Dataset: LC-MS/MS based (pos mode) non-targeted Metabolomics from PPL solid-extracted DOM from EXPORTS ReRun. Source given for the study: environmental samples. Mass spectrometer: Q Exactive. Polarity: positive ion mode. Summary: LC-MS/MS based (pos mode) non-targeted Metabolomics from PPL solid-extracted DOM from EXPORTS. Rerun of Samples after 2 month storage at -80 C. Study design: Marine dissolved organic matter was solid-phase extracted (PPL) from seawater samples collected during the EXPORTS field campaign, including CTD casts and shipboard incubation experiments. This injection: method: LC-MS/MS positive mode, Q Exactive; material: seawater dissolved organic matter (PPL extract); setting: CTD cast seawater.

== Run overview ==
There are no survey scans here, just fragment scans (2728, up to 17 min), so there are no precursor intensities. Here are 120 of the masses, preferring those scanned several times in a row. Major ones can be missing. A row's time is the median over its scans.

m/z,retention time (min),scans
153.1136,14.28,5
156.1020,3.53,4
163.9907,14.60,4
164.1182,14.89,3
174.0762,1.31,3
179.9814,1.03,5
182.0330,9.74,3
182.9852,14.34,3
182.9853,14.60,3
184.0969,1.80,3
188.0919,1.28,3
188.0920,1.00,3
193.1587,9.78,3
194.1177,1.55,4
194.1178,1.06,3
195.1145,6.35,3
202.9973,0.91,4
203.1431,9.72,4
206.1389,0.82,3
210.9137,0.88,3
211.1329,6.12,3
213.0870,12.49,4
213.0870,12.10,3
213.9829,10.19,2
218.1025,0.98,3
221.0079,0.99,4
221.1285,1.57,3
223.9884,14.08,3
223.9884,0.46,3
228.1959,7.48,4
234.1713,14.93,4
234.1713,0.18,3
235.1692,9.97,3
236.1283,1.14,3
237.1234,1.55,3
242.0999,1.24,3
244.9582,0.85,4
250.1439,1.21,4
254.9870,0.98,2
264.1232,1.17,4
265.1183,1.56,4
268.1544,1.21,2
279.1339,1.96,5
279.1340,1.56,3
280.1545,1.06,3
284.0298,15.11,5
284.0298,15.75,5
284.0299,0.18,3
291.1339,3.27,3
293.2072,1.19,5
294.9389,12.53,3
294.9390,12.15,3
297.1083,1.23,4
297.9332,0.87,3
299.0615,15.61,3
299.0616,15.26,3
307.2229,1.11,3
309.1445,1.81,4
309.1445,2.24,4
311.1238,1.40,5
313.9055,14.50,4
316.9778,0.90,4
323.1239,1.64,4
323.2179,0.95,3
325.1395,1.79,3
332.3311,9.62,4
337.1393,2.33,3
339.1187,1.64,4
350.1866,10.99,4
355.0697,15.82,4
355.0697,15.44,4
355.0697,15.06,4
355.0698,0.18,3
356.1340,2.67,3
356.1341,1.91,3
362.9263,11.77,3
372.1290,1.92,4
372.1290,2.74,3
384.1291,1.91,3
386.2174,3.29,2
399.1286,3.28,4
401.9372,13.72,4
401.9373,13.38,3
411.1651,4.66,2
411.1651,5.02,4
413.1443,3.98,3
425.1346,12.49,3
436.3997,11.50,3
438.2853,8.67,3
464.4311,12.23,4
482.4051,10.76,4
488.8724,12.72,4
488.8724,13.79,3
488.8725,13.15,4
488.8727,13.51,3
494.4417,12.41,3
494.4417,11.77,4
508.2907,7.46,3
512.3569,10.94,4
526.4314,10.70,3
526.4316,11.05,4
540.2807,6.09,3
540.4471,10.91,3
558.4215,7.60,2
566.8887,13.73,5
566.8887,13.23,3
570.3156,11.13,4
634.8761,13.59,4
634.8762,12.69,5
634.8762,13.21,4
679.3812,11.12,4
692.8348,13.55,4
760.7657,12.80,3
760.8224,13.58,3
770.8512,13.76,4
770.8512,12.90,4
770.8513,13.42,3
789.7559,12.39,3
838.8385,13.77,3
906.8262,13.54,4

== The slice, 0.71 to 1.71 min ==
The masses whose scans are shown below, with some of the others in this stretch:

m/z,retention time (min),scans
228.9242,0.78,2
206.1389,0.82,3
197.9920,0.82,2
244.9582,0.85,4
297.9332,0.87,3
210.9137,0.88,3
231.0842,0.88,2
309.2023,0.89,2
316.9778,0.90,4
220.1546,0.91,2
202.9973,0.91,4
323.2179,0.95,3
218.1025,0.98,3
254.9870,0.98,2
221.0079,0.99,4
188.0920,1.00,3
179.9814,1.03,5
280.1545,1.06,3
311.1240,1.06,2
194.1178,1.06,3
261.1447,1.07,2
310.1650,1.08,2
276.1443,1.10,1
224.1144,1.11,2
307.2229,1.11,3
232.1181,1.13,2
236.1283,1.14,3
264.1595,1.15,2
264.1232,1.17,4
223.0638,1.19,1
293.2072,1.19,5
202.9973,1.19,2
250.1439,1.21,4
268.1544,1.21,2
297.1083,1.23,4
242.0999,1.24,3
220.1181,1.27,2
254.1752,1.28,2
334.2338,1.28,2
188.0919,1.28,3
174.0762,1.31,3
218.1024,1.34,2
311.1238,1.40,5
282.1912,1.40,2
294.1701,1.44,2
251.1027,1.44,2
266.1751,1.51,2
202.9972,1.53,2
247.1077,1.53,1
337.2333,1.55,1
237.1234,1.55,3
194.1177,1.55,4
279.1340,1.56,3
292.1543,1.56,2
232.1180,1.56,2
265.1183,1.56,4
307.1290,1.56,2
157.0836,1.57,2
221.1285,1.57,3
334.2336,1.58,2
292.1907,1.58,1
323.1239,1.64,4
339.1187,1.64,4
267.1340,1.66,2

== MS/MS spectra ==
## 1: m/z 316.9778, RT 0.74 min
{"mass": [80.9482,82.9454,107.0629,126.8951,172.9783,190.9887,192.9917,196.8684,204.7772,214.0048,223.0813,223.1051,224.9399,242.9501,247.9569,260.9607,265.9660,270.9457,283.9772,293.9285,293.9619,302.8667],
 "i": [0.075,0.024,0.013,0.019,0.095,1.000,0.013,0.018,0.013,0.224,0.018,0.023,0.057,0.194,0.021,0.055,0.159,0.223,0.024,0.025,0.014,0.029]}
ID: Likely inorganic or metal-containing ion.

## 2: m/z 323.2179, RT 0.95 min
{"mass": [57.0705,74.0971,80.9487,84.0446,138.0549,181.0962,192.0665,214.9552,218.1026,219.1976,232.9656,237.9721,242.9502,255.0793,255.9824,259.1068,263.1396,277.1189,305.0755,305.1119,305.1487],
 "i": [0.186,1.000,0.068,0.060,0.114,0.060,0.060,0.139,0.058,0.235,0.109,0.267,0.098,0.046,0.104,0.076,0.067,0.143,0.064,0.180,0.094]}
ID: By mass alone: 84.0446 C4H6NO+, 74.0971 C4H12N+, 57.0705 C4H9+. No confident formula. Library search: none.

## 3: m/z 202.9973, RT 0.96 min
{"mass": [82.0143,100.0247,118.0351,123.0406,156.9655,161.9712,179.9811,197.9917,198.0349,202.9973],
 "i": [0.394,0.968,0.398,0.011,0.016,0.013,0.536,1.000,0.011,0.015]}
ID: Likely magnesium adduct ion: MgC4H7N2O4S+.

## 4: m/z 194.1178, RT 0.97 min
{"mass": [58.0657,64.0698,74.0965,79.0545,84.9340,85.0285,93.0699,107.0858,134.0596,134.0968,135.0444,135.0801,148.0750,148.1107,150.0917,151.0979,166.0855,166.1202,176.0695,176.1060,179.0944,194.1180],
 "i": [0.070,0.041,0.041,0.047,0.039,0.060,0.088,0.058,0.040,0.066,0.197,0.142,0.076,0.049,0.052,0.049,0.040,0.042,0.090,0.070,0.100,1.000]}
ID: Ion C11H16NO2+, likely [M+H]+ of C11H15NO2; structure open.
Annotated peaks: 58.0657 C3H8N+ (loss of C8H8O2); 74.0965 C4H12N+ (loss of C7H4O2); 79.0545 C6H7+ (loss of C5H9NO2); 85.0285 C4H5O2+ (loss of C7H11N); 93.0699 C7H9+ (loss of C4H7NO2); 107.0858 C8H11+ (loss of C3H5NO2); 134.0596 C8H8NO+ (loss of C3H8O); 134.0968 C9H12N+ (loss of C2H4O2); 135.0444 C8H7O2+ (loss of C3H9N); 135.0801 C9H11O+ (loss of C2H5NO); 150.0917 C9H12NO+ (loss of C2H4O); 179.0944 C10H13NO2+•; 194.1180 C11H16NO2+ precursor
Structure candidates for C11H15NO2 [M+H]+, most likely first: 1,3-Benzodioxolylbutanamine, CCC(N)Cc1ccc2c(c1)OCO2 0.06; 1-methyl-3-(3-oxocyclohexen-1-yl)pyrrolidin-2-one, CN1CCC(C2=CC(=O)CCC2)C1=O 0.04; not listed 0.90

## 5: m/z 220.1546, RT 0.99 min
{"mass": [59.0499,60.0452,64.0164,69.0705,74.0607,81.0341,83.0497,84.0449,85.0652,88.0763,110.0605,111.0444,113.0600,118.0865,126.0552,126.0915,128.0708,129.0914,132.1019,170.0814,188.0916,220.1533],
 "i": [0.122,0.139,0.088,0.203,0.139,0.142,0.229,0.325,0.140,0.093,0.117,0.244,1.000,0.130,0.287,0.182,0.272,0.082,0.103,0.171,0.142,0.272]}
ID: Best ion formula, uncertain: C10H22NO4+. This scan alone may not settle the call.
Annotated peaks: 59.0499 C3H7O+ (loss of C7H15NO3); 60.0452 C2H6NO+ (loss of C8H16O3); 69.0705 C5H9+ (loss of C5H13NO4); 74.0607 C3H8NO+ (loss of C7H14O3); 81.0341 C5H5O+; 83.0497 C5H7O+; 84.0449 C4H6NO+; 85.0652 C5H9O+ (loss of C5H13NO3); 88.0763 C4H10NO+ (loss of C6H12O3); 110.0605 C6H8NO+; 111.0444 C6H7O2+; 113.0600 C6H9O2+; 118.0865 C5H12NO2+ (loss of C5H10O2); 126.0915 C7H12NO+; 129.0914 C7H13O2+ (loss of C3H9NO2); 132.1019 C6H14NO2+ (loss of C4H8O2); 220.1533 C10H22NO4+ precursor

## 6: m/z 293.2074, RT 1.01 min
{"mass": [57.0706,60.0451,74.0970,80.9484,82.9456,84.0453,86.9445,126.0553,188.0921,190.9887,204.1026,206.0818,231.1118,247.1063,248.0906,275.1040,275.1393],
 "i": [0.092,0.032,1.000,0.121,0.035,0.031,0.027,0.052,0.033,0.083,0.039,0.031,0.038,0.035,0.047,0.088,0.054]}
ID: By mass alone: 74.0970 C4H12N+. No confident formula. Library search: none.

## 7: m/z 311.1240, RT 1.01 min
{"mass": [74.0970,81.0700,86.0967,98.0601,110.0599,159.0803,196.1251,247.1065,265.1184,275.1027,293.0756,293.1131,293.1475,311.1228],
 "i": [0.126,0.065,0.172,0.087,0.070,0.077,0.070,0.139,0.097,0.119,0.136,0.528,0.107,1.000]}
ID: Ion C14H19N2O6+, likely [M+H]+ of C14H18N2O6; structure open. Likely class: Carboxylic acids and derivatives.
Annotated peaks: 74.0970 C4H12N+; 81.0700 C6H9+; 86.0967 C5H12N+; 98.0601 C5H8NO+; 110.0599 C6H8NO+; 159.0803 C11H11O+ (loss of C3H8N2O5); 265.1184 C13H17N2O4+ (loss of CH2O2); 275.1027 C14H15N2O4+ (loss of 2 H2O); 293.1131 C14H17N2O5+ (loss of H2O); 311.1228 C14H19N2O6+ precursor

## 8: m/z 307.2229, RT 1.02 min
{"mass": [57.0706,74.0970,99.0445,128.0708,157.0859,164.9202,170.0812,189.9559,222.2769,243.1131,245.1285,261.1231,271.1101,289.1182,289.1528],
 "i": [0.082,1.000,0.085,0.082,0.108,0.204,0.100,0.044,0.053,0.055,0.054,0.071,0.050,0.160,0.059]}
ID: By mass alone: 157.0859 C8H13O3+, 99.0445 C5H7O2+, 74.0970 C4H12N+. Candidate ion formulas, none certain: C14H31N2O5+ 0.20. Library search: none.

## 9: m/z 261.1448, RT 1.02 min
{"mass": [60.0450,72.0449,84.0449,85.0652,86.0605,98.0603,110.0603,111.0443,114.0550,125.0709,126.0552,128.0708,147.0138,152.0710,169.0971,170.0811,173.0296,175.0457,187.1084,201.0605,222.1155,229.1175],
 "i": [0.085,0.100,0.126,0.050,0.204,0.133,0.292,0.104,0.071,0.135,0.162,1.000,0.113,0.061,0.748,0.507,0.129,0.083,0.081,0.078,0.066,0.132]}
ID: Ion C11H21N2O5+, likely [M+H]+ of C11H20N2O5; structure open.
Annotated peaks: 60.0450 C2H6NO+; 72.0449 C3H6NO+ (loss of C8H15NO4); 84.0449 C4H6NO+ (loss of C7H15NO4); 85.0652 C5H9O+ (loss of C6H12N2O4); 86.0605 C4H8NO+ (loss of C7H13NO4); 98.0603 C5H8NO+ (loss of C6H13NO4); 110.0603 C6H8NO+ (loss of C5H13NO4); 111.0443 C6H7O2+ (loss of C5H14N2O3); 114.0550 C5H8NO2+ (loss of C6H13NO3); 125.0709 C6H9N2O+ (loss of C5H12O4); 126.0552 C6H8NO2+ (loss of C5H13NO3); 128.0708 C6H10NO2+ (loss of C5H11NO3); 152.0710 C8H10NO2+; 169.0971 C8H13N2O2+ (loss of C3H8O3); 170.0811 C8H12NO3+ (loss of C3H9NO2); 187.1084 C8H15N2O3+ (loss of C3H6O2)

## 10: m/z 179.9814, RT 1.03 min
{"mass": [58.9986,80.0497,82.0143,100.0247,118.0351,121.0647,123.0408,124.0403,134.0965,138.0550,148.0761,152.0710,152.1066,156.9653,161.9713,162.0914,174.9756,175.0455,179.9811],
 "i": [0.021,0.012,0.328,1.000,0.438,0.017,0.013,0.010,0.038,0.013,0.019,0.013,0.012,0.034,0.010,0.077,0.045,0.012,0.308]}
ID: Mass differences fit SO3 to 100.0247. No confident formula. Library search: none.

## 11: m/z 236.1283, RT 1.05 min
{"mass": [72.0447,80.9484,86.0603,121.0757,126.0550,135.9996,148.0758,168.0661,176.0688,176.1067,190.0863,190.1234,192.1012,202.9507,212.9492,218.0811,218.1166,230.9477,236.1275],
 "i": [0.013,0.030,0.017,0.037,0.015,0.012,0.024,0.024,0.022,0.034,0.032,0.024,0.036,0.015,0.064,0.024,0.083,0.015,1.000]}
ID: Best ion formula, uncertain: C13H18NO3+.

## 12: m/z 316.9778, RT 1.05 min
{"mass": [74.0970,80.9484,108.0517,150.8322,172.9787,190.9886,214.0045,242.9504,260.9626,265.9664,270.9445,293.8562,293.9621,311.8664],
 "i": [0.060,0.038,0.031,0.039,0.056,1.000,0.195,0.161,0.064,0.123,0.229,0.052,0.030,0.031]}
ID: Likely inorganic or metal-containing ion.

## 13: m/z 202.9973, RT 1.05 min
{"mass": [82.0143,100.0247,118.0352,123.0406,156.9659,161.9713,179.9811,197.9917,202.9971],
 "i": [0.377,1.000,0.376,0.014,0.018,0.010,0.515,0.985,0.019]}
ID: Likely magnesium adduct ion: MgC4H7N2O4S+.

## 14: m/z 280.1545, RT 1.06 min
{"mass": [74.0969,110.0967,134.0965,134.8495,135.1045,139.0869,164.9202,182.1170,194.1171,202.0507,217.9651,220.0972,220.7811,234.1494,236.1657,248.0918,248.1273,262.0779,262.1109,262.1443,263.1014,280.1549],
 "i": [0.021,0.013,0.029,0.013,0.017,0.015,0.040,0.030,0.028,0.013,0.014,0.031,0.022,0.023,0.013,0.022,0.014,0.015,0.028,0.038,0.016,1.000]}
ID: Ion formula C15H22NO4+; adduct and structure open. This scan alone may not settle the call.

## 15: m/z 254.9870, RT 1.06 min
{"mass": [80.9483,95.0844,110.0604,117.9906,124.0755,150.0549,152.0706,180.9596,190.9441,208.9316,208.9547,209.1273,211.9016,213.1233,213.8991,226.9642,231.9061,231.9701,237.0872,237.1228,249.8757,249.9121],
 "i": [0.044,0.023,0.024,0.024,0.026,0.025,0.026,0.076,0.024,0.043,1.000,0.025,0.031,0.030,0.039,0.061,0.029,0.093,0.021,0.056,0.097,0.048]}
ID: Likely inorganic or metal-containing ion.

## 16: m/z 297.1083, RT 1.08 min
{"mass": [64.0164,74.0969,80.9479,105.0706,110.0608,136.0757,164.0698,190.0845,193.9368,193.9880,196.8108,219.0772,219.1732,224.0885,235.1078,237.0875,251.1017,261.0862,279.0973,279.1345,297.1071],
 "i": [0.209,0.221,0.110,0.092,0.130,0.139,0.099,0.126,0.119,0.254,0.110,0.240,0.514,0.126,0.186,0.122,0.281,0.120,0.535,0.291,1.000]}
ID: Ion C13H17N2O6+, likely [M+H]+ of C13H16N2O6; structure open.

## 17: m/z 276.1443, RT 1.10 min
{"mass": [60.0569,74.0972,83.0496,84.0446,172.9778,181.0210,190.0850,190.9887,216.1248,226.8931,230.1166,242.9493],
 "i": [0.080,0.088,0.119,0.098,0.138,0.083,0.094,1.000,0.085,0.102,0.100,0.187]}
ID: By mass alone: 84.0446 C4H6NO+, 83.0496 C5H7O+. No confident formula. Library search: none.

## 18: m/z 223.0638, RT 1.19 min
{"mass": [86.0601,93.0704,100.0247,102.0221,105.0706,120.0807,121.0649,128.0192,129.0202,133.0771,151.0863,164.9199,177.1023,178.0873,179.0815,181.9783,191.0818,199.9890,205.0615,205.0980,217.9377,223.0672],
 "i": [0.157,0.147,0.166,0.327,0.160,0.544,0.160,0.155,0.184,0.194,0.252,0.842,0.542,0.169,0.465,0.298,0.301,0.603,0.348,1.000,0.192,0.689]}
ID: By mass alone: 121.0649 C8H9O+, 120.0807 C8H10N+, 105.0706 C8H9+, 93.0704 C7H9+. Possible markers: 120.0807 (phenylalanine immonium). No confident formula. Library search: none.

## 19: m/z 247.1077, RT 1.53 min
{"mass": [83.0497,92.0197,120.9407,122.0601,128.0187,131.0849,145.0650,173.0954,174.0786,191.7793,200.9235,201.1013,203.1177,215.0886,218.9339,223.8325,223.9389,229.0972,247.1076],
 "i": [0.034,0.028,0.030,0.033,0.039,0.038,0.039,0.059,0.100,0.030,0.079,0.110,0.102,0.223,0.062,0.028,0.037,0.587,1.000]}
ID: Best ion formula, uncertain: C13H15N2O3+. Another ion of the same compound would help confirm this.
Annotated peaks: 83.0497 C5H7O+ (loss of C8H8N2O2); 122.0601 C7H8NO+ (loss of C6H7NO2); 131.0849 C10H11+ (loss of C3H4N2O3); 145.0650 C10H9O+ (loss of C3H6N2O2); 174.0786 C10H10N2O+•; 203.1177 C12H15N2O+ (loss of CO2); 229.0972 C13H13N2O2+ (loss of H2O); 247.1076 C13H15N2O3+ precursor

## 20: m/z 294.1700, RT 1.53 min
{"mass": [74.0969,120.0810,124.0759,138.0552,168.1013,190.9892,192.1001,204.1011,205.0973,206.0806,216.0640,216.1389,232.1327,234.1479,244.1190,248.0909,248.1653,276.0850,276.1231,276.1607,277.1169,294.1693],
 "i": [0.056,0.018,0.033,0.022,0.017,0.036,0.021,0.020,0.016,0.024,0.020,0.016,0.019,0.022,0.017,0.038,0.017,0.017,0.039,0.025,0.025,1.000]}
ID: Ion formula C16H24NO4+; adduct and structure open.

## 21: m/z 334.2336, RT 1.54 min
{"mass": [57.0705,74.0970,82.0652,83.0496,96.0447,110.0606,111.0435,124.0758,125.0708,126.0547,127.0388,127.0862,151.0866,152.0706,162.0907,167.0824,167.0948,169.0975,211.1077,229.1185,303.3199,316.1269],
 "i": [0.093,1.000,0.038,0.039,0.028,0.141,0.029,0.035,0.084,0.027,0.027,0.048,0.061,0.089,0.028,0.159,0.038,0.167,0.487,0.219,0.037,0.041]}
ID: By mass alone: 110.0606 C6H8NO+, 74.0970 C4H12N+, 57.0705 C4H9+. Candidate ion formulas, none certain: C15H32N3O5+ 0.24. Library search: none.

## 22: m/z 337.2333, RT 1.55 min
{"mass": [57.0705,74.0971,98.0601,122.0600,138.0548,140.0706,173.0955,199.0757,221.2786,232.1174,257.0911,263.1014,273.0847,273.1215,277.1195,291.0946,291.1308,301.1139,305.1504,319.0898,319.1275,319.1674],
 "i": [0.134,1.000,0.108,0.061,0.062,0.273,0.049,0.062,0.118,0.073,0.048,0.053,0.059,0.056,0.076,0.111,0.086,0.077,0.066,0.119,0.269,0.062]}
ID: Best ion formula, uncertain: C15H33N2O6+. Another ion of the same compound would help confirm this.
Annotated peaks: 57.0705 C4H9+; 74.0971 C4H12N+; 98.0601 C5H8NO+; 122.0600 C7H8NO+; 138.0548 C7H8NO2+; 140.0706 C7H10NO2+

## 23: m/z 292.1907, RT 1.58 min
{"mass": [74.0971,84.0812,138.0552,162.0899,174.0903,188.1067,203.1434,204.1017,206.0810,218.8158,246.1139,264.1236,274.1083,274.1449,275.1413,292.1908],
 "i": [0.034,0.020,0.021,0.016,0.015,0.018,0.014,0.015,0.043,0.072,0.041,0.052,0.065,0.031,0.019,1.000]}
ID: Best ion formula, uncertain: C17H26NO3+. This scan alone may not settle the call.

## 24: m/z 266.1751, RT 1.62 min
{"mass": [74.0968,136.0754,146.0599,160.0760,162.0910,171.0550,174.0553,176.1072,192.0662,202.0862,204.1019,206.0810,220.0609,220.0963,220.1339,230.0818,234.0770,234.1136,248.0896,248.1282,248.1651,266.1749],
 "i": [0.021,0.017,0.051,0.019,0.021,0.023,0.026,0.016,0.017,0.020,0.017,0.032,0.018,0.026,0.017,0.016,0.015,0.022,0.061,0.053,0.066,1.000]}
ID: Best ion formula, uncertain: C15H24NO3+.

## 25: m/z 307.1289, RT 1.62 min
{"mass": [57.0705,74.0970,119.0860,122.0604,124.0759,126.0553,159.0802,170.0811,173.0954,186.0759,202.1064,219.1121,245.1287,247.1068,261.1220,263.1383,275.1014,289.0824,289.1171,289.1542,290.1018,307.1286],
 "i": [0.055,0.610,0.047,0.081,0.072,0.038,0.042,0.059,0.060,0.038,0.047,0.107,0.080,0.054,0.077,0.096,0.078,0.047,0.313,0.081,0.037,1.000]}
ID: Ion formula C15H19N2O5+; adduct and structure open. This scan alone may not settle the call.
Annotated peaks: 57.0705 C4H9+; 74.0970 C4H12N+; 119.0860 C9H11+ (loss of C6H8N2O5); 122.0604 C7H8NO+ (loss of C8H11NO4); 124.0759 C7H10NO+ (loss of C8H9NO4); 126.0553 C6H8NO2+ (loss of C9H11NO3); 159.0802 C11H11O+ (loss of C4H8N2O4); 170.0811 C8H12NO3+ (loss of C7H7NO2); 186.0759 C8H12NO4+ (loss of C7H7NO); 245.1287 C14H17N2O2+ (loss of CH2O3); 307.1286 C15H19N2O5+ precursor

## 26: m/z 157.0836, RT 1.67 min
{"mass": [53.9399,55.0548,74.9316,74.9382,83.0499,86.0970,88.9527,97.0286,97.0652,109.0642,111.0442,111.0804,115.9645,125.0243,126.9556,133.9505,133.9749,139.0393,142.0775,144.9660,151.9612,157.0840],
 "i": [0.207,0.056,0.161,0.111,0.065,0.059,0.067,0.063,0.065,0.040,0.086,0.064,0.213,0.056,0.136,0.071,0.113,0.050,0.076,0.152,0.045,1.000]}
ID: By mass alone: 111.0442 C6H7O2+, 97.0286 C5H5O2+. No confident formula. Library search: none.

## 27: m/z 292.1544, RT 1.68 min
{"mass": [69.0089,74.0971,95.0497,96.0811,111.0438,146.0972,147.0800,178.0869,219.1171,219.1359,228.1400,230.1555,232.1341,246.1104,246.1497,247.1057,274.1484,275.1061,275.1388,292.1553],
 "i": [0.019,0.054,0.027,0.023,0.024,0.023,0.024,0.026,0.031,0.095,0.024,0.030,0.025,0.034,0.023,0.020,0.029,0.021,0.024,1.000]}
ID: Ion formula C16H22NO4+; adduct and structure open.

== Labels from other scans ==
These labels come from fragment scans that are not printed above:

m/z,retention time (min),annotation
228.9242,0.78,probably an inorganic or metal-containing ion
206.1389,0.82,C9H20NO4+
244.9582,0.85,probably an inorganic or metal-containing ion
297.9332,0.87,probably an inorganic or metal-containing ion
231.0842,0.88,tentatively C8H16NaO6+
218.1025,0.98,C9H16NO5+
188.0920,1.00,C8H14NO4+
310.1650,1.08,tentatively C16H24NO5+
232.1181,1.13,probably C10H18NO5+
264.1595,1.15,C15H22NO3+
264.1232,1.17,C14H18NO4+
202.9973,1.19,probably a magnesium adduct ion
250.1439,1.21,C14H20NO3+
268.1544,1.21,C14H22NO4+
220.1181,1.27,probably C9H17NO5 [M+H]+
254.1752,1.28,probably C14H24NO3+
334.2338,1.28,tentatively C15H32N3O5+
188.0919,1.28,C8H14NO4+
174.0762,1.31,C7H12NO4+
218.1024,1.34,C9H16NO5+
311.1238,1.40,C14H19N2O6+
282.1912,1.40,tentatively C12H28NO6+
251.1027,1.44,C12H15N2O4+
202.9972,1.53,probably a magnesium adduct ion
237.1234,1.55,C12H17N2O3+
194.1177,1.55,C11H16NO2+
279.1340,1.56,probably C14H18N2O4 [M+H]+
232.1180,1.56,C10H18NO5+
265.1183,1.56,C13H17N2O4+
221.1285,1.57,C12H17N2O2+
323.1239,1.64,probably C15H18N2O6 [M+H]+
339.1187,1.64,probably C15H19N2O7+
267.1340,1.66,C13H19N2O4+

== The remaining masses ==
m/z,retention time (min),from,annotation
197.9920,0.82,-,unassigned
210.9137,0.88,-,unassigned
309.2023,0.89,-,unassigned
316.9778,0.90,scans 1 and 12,probably an inorganic or metal-containing ion
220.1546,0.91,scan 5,tentatively C10H22NO4+
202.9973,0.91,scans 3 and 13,probably a magnesium adduct ion
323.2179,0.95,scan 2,unassigned
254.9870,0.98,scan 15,probably an inorganic or metal-containing ion
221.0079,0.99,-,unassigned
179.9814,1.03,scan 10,unassigned
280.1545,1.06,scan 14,probably C15H22NO4+
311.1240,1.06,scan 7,probably C14H18N2O6 [M+H]+
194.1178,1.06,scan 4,probably C11H15NO2 [M+H]+
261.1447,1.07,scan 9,probably C11H20N2O5 [M+H]+
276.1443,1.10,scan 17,unassigned
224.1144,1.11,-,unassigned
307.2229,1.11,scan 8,unassigned
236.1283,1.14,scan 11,tentatively C13H18NO3+
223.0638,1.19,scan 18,unassigned
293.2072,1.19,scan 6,unassigned
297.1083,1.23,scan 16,probably C13H16N2O6 [M+H]+
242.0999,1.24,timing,probably [M+Na]+ of the molecule that gives 220.1181 (C9H17NO5)
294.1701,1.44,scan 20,probably C16H24NO4+
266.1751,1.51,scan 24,tentatively C15H24NO3+
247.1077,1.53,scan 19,tentatively C13H15N2O3+
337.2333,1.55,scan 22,tentatively C15H33N2O6+
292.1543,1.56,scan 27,probably C16H22NO4+
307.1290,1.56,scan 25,probably C15H19N2O5+
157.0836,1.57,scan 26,unassigned
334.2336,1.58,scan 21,unassigned
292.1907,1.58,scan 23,tentatively C17H26NO3+

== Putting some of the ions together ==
- At 1.27 min, 2 masses probably come from one molecule, C9H17NO5: 220.1181 [M+H]+ and 242.0999 [M+Na]+.